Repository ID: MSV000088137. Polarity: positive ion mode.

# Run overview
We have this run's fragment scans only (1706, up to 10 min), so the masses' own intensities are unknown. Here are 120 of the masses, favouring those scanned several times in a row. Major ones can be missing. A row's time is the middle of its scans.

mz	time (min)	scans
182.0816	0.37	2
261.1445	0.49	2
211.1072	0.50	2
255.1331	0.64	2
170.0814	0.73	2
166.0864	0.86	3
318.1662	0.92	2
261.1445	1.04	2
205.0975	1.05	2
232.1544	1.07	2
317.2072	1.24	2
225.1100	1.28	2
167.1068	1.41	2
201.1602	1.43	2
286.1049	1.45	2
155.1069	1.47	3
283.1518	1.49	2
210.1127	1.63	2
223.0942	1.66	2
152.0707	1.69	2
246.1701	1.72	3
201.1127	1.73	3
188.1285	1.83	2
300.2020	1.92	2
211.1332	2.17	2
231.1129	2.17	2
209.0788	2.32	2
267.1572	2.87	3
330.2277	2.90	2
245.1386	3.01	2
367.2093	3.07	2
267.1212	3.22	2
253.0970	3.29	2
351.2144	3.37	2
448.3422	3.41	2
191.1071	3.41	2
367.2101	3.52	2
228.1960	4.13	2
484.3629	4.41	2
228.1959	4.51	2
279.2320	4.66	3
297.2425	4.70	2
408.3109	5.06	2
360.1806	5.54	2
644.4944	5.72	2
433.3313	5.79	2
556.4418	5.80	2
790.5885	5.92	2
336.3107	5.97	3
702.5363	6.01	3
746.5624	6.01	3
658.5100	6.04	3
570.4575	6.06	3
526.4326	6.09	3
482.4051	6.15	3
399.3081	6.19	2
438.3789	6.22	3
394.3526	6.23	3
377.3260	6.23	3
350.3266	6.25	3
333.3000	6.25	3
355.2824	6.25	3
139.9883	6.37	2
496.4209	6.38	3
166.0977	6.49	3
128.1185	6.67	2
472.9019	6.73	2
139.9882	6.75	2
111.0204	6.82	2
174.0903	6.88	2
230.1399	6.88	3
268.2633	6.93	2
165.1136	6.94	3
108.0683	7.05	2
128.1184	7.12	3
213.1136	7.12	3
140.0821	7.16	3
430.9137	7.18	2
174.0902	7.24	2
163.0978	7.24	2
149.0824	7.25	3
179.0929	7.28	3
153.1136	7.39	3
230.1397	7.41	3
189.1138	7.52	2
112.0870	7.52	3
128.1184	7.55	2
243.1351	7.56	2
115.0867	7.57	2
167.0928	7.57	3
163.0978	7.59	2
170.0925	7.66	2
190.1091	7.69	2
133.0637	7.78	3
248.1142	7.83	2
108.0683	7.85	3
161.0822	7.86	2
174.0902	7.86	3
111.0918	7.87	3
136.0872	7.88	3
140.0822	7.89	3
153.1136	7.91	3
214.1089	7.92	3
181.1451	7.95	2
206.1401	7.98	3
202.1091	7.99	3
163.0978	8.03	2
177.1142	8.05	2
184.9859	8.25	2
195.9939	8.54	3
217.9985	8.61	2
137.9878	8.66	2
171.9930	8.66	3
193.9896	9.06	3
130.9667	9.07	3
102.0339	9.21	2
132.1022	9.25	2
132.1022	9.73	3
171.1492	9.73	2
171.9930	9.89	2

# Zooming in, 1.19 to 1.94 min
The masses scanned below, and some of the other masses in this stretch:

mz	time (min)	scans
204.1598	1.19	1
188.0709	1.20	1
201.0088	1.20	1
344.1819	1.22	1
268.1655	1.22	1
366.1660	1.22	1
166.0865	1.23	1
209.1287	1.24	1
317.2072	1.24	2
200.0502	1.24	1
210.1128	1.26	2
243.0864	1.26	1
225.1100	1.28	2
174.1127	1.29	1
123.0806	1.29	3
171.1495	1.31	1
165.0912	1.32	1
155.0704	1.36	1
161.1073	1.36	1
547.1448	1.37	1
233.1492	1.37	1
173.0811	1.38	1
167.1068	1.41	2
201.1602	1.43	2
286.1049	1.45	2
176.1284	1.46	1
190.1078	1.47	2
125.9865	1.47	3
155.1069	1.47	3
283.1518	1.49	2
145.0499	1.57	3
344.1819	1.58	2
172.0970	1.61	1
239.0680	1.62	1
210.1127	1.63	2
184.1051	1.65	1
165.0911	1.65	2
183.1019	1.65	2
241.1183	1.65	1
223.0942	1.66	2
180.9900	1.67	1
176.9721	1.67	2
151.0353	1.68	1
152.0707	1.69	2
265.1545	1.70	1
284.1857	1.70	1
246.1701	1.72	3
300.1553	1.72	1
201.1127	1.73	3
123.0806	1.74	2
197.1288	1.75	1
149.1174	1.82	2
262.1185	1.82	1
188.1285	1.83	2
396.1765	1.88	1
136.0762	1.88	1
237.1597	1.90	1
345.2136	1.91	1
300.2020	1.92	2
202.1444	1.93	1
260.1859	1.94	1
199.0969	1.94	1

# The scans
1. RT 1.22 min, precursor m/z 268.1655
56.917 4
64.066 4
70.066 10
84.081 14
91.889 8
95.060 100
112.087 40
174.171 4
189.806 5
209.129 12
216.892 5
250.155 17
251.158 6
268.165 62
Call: Likely formula C13H21N3O3 ([M+H]+, ion C13H22N3O3+). Likely class: Fatty Acyls.
Peaks: 70.066 = C4H8N+; 84.081 = C5H10N+; 95.060 = C5H7N2+; 112.087 = C5H10N3+; 209.129 = C11H17N2O2+; 250.155 = C13H20N3O2+; 268.165 = C13H22N3O3+ precursor
Ranked candidates for C13H21N3O3 [M+H]+: O=C(O)CCCCCCC(=O)NCCc1cnc[nH]1 (in silico) (0.18); not listed (0.82)

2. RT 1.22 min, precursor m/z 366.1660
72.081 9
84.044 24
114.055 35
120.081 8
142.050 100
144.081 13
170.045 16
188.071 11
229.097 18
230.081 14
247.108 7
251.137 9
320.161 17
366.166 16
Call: Best ion formula, uncertain: C17H24N3O6+.
Peaks: 72.081 = C4H10N+; 84.044 = C4H6NO+; 114.055 = C5H8NO2+; 120.081 = C8H10N+; 142.050 = C6H8NO3+; 144.081 = C10H10N+; 170.045 = C7H8NO4+; 188.071 = C11H10NO2+; 229.097 = C13H13N2O2+; 230.081 = C13H12NO3+; 247.108 = C13H15N2O3+; 320.161 = C16H22N3O4+; 366.166 = C17H24N3O6+ precursor

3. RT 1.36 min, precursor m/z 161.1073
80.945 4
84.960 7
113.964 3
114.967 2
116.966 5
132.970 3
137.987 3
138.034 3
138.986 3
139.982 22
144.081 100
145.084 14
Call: Likely formula C10H12N2 ([M+H]+, ion C10H13N2+). Likely class: Indoles and derivatives.
Peaks: 144.081 = C10H10N+
Ranked candidates for C10H12N2 [M+H]+: Tryptamine, NCCc1c[nH]c2ccccc12 (0.38); 1-(1H-indol-3-yl)ethanamine, CC(N)c1c[nH]c2ccccc12 (0.03); not listed (0.59)

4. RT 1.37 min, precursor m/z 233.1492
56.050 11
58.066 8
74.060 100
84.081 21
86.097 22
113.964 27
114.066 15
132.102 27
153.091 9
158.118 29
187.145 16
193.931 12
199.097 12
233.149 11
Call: Likely formula C10H20N2O4 ([M+H]+, ion C10H21N2O4+). Likely class: Carboxylic acids and derivatives.
Peaks: 56.050 = C3H6N+; 58.066 = C3H8N+; 74.060 = C3H8NO+; 84.081 = C5H10N+; 86.097 = C5H12N+; 132.102 = C6H14NO2+; 153.091 = C9H13O2+; 158.118 = C8H16NO2+; 187.145 = C9H19N2O2+; 233.149 = C10H21N2O4+ precursor
Ranked candidates for C10H20N2O4 [M+H]+: Threonylleucine, CC(C)CC(NC(=O)C(N)C(C)O)C(=O)O (0.18); Thr-Ile, CCC(C)C(NC(=O)C(N)C(C)O)C(=O)O (0.07); not listed (0.75)

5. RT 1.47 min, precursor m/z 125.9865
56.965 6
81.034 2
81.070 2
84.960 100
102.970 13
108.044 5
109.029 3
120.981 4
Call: Probably not a sample metabolite as such: calcium adduct ion, CaC3H4NO2+.

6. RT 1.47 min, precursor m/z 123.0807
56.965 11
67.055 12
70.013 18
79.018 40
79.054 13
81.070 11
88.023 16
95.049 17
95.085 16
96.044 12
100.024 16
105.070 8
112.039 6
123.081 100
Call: Likely formula C8H10O ([M+H]+, ion C8H11O+).
Peaks: 67.055 = C5H7+; 79.018 = C5H3O+; 79.054 = C6H7+; 81.070 = C6H9+; 95.049 = C6H7O+; 95.085 = C7H11+; 105.070 = C8H9+; 123.081 = C8H11O+ precursor
Ranked candidates for C8H10O [M+H]+: 1-Phenylethanol, CC(O)c1ccccc1 (0.12); 2-Phenylethanol, OCCc1ccccc1 (0.05); 2-Methylbenzyl alcohol, Cc1ccccc1CO (0.05); not listed (0.78)

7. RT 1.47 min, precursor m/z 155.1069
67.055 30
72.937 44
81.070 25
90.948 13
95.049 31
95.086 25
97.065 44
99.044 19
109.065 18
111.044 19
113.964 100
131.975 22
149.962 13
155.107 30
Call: Likely formula C9H14O2 ([M+H]+, ion C9H15O2+).
Peaks: 67.055 = C5H7+; 81.070 = C6H9+; 95.049 = C6H7O+; 95.086 = C7H11+; 97.065 = C6H9O+; 99.044 = C5H7O2+; 109.065 = C7H9O+; 111.044 = C6H7O2+; 155.107 = C9H15O2+ precursor

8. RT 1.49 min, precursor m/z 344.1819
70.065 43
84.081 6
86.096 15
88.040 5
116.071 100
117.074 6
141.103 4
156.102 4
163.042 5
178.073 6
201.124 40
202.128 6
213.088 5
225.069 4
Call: [M+H]+ of C15H25N3O6; a weak lead is Asp-Ile-Pro, CCC(C)C(NC(=O)C(N)CC(=O)O)C(=O)N1CCCC1C(=O)O or something close to it. Likely class: Carboxylic acids and derivatives.
Peaks: 70.065 = C4H8N+; 84.081 = C5H10N+; 86.096 = C5H12N+; 88.040 = C3H6NO2+; 116.071 = C5H10NO2+; 141.103 = C7H13N2O+; 201.124 = C9H17N2O3+; 213.088 = C9H13N2O4+

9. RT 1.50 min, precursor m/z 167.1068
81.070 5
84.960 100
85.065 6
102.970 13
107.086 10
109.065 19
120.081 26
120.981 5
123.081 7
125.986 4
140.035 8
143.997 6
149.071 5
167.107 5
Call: Mass differences fit C2H4O2 to 107.086. Small ions: 123.081 C8H11O+, 120.081 C8H10N+, 109.065 C7H9O+, 107.086 C8H11+, 85.065 C5H9O+.

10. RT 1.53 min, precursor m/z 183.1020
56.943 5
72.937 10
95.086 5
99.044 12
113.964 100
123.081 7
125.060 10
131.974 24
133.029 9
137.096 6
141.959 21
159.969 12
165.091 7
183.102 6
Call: Ion formula C10H15O3+; adduct and structure open. May be an in-source fragment. Some main peaks are unassigned, so the spectrum may be mixed.

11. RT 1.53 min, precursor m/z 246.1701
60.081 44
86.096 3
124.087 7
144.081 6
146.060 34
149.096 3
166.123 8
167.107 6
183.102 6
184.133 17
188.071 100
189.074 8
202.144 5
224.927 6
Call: Ion formula C12H24NO4+; adduct and structure open. A better scan would help confirm this. Some main peaks are unassigned, so the spectrum may be mixed.

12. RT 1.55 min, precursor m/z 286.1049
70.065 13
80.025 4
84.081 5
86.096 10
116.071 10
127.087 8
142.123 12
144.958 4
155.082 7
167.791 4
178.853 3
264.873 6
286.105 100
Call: Best ion formula, uncertain: C14H17NNaO4+. This ion alone may not settle the call.

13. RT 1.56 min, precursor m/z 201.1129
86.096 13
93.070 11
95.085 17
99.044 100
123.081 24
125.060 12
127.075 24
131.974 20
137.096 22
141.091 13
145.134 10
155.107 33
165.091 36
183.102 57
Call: Mass differences fit H2O to 183.102, 2 H2O to 165.091, CH2O2 to 155.107, CH2O2 + H2O to 137.096. Small ions: 155.107 C9H15O2+, 141.091 C8H13O2+, 137.096 C9H13O+, 127.075 C7H11O2+, 125.060 C7H9O2+, 123.081 C8H11O+, 99.044 C5H7O2+, 95.085 C7H11+, 93.070 C7H9+.

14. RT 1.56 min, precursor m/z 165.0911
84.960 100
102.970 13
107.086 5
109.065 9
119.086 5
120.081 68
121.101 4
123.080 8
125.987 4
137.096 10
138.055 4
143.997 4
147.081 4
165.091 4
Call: Small ions: 137.096 C9H13O+, 123.080 C8H11O+, 120.081 C8H10N+, 109.065 C7H9O+, 107.086 C8H11+.

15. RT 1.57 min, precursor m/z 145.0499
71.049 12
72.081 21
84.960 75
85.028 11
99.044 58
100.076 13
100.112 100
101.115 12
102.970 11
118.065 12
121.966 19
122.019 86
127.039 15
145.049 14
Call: Ion formula C6H9O4+; adduct and structure open. Some main peaks are unassigned, so the spectrum may be mixed.

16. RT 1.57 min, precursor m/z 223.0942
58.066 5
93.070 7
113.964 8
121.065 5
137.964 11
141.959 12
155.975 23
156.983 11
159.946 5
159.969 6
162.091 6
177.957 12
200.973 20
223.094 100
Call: Small ions: 93.070 C7H9+, 58.066 C3H8N+.

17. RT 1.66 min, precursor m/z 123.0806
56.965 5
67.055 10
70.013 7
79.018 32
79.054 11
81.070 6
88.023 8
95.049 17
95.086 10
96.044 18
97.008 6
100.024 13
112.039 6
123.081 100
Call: Likely formula C8H10O ([M+H]+, ion C8H11O+).
Peaks: 67.055 = C5H7+; 79.018 = C5H3O+; 79.054 = C6H7+; 81.070 = C6H9+; 95.049 = C6H7O+; 95.086 = C7H11+; 123.081 = C8H11O+ precursor
Ranked candidates for C8H10O [M+H]+: 1-Phenylethanol, CC(O)c1ccccc1 (0.12); 2-Phenylethanol, OCCc1ccccc1 (0.05); 2-Methylbenzyl alcohol, Cc1ccccc1CO (0.05); not listed (0.78)

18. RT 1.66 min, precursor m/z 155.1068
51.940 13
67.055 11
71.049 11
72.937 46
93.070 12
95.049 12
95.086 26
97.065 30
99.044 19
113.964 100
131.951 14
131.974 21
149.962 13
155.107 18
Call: Likely formula C9H14O2 ([M+H]+, ion C9H15O2+). Some main peaks are unassigned, so the spectrum may be mixed.

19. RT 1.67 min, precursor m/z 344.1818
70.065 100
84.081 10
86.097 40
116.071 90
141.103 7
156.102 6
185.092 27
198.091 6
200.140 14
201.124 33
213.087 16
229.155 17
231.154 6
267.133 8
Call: [M+H]+ of C15H25N3O6; a weak lead is Asp-Pro-Ile, CCC(C)C(NC(=O)C1CCCN1C(=O)C(N)CC(=O)O)C(=O)O or something close to it.
Peaks: 70.065 = C4H8N+; 84.081 = C5H10N+; 86.097 = C5H12N+; 116.071 = C5H10NO2+; 141.103 = C7H13N2O+; 156.102 = C8H14NO2+; 185.092 = C8H13N2O3+; 198.091 = C13H12NO+; 200.140 = C9H18N3O2+; 201.124 = C9H17N2O3+; 213.087 = C9H13N2O4+; 229.155 = C11H21N2O3+; 267.133 = C13H19N2O4+
Ranked candidates for C15H25N3O6 [M+H]+: Asp-Pro-Ile, CCC(C)C(NC(=O)C1CCCN1C(=O)C(N)CC(=O)O)C(=O)O (0.24); Asp-Pro-Leu, CC(C)CC(NC(=O)C1CCCN1C(=O)C(N)CC(=O)O)C(=O)O (0.05); Asp-Ile-Pro, CCC(C)C(NC(=O)C(N)CC(=O)O)C(=O)N1CCCC1C(=O)O (0.04); Pro-Asp-Ile, CCC(C)C(NC(=O)C(CC(=O)O)NC(=O)C1CCCN1)C(=O)O (0.03); not listed (0.64)

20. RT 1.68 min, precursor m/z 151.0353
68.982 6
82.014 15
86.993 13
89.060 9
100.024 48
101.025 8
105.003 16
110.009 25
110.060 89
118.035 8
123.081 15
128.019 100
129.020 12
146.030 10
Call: Probably not a sample metabolite as such: magnesium adduct ion, MgC5H7N2O2+. A better scan would help confirm this.

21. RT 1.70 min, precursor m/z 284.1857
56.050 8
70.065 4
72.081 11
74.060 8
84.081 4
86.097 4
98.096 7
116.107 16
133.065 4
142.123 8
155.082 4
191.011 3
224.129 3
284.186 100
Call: Ion formula C15H26NO4+; adduct and structure open. Likely class: Phenol ethers.
Peaks: 56.050 = C3H6N+; 70.065 = C4H8N+; 72.081 = C4H10N+; 74.060 = C3H8NO+; 84.081 = C5H10N+; 86.097 = C5H12N+; 98.096 = C6H12N+; 116.107 = C6H14NO+; 133.065 = C9H9O+; 142.123 = C8H16NO+; 224.129 = C12H18NO3+; 284.186 = C15H26NO4+ precursor

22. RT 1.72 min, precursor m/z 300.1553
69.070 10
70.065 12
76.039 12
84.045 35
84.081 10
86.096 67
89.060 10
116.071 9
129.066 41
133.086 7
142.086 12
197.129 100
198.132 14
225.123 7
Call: Likely formula C13H21N3O5 ([M+H]+, ion C13H22N3O5+).
Peaks: 69.070 = C5H9+; 70.065 = C4H8N+; 76.039 = C2H6NO2+; 84.045 = C4H6NO+; 84.081 = C5H10N+; 86.096 = C5H12N+; 89.060 = C4H9O2+; 116.071 = C5H10NO2+; 129.066 = C5H9N2O2+; 133.086 = C6H13O3+; 142.086 = C7H12NO2+; 197.129 = C10H17N2O2+; 225.123 = C11H17N2O3+

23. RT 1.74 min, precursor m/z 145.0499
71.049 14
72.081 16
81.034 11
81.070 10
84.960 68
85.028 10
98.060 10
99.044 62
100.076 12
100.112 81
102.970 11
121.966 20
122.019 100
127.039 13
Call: Ion formula C6H9O4+; adduct and structure open. Some main peaks are unassigned, so the spectrum may be mixed.

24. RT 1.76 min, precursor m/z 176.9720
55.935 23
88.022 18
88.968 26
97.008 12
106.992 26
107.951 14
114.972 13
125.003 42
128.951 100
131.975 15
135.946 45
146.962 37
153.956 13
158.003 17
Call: Likely inorganic or metal-containing ion.

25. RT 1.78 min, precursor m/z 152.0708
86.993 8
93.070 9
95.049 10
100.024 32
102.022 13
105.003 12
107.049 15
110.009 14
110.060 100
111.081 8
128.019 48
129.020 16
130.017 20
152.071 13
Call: Likely Acetaminophen, CC(=O)Nc1ccc(O)cc1 (C8H9NO2, [M+H]+). Some main peaks are unassigned, so the spectrum may be mixed.

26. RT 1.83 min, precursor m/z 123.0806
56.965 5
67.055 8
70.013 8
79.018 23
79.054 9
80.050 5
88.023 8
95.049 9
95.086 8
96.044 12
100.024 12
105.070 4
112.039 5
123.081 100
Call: Likely formula C8H10O ([M+H]+, ion C8H11O+).

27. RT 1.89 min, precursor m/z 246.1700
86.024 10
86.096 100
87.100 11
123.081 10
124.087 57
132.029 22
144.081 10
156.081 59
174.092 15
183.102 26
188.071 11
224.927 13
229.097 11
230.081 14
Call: Best ion formula, uncertain: C12H24NO4+.

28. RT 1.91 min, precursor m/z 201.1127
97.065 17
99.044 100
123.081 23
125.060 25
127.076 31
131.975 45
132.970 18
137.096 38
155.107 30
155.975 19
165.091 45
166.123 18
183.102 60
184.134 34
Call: Mass differences fit H2O to 183.102, 2 H2O to 165.091, CH2O2 to 155.107, CH2O2 + H2O to 137.096. Small ions: 166.123 C10H16NO+, 155.107 C9H15O2+, 137.096 C9H13O+, 127.076 C7H11O2+, 125.060 C7H9O2+, 123.081 C8H11O+, 99.044 C5H7O2+, 97.065 C6H9O+.

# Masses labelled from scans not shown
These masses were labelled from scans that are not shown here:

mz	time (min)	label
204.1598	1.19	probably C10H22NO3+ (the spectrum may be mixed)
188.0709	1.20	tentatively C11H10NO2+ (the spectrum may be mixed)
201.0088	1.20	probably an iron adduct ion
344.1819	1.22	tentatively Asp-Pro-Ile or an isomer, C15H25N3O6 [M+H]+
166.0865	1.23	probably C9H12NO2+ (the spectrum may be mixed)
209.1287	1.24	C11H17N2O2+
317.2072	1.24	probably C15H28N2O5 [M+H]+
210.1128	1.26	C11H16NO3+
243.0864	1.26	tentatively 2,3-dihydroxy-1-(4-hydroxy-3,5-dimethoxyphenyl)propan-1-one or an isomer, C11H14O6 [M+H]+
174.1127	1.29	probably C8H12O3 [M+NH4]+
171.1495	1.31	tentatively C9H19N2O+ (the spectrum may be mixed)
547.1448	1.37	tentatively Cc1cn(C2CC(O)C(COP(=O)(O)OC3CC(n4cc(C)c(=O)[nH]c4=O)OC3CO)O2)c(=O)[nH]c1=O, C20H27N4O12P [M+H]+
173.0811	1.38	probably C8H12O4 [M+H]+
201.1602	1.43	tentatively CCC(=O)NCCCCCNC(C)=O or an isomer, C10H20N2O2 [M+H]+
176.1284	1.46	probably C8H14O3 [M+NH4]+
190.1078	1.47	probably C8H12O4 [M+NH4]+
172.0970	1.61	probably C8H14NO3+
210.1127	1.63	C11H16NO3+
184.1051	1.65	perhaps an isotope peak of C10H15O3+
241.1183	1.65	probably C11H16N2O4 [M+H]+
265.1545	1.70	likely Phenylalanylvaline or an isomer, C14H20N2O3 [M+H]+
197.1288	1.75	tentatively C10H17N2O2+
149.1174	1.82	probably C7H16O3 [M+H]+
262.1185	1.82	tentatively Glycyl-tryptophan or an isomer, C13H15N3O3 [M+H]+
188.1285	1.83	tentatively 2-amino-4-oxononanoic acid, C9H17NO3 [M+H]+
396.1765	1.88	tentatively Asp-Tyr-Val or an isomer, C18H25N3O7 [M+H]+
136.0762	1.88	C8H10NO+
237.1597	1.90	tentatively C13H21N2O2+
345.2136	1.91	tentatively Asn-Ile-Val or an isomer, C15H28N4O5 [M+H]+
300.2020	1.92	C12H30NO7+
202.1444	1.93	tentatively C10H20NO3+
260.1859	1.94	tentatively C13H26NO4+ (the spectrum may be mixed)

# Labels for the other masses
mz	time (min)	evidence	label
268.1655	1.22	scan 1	probably C13H21N3O3 [M+H]+
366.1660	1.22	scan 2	tentatively C17H24N3O6+
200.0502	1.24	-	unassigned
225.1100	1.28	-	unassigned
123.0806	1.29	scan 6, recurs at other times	probably C8H10O [M+H]+ (perhaps background, or a peak's tail)
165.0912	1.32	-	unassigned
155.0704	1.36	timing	probably [M+H-H2O]+ of the molecule that gives 173.0811 (C8H12O4)
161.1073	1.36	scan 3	probably C10H12N2 [M+H]+
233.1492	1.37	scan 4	probably C10H20N2O4 [M+H]+
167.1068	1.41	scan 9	unassigned
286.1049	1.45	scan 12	tentatively C14H17NNaO4+
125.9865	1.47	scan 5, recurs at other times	probably a calcium adduct ion (perhaps background, or a peak's tail)
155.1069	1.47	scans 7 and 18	probably C9H14O2 [M+H]+
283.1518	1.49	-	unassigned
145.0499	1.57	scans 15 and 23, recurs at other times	probably C6H9O4+ (the spectrum may be mixed) (perhaps background, or a peak's tail)
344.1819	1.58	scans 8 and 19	tentatively Asp-Ile-Pro or an isomer, C15H25N3O6 [M+H]+
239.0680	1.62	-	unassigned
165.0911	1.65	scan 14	unassigned
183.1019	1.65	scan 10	probably C10H15O3+ (the spectrum may be mixed)
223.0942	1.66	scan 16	unassigned
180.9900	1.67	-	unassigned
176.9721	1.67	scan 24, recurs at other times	probably an inorganic or metal-containing ion (perhaps background, or a peak's tail)
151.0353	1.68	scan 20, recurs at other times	probably a magnesium adduct ion (perhaps background, or a peak's tail)
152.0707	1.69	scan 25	likely Acetaminophen, C8H9NO2 [M+H]+ (the spectrum may be mixed)
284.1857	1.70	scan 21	C15H26NO4+
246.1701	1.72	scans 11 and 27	probably C12H24NO4+ (the spectrum may be mixed)
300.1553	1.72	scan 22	probably C13H21N3O5 [M+H]+
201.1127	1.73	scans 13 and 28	unassigned
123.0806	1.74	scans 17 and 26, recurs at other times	probably C8H10O [M+H]+ (perhaps background, or a peak's tail)
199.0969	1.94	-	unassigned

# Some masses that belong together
- At 1.38 min, 2 masses probably come from one molecule, C8H12O4: 173.0811 [M+H]+ and 155.0704 [M+H-H2O]+.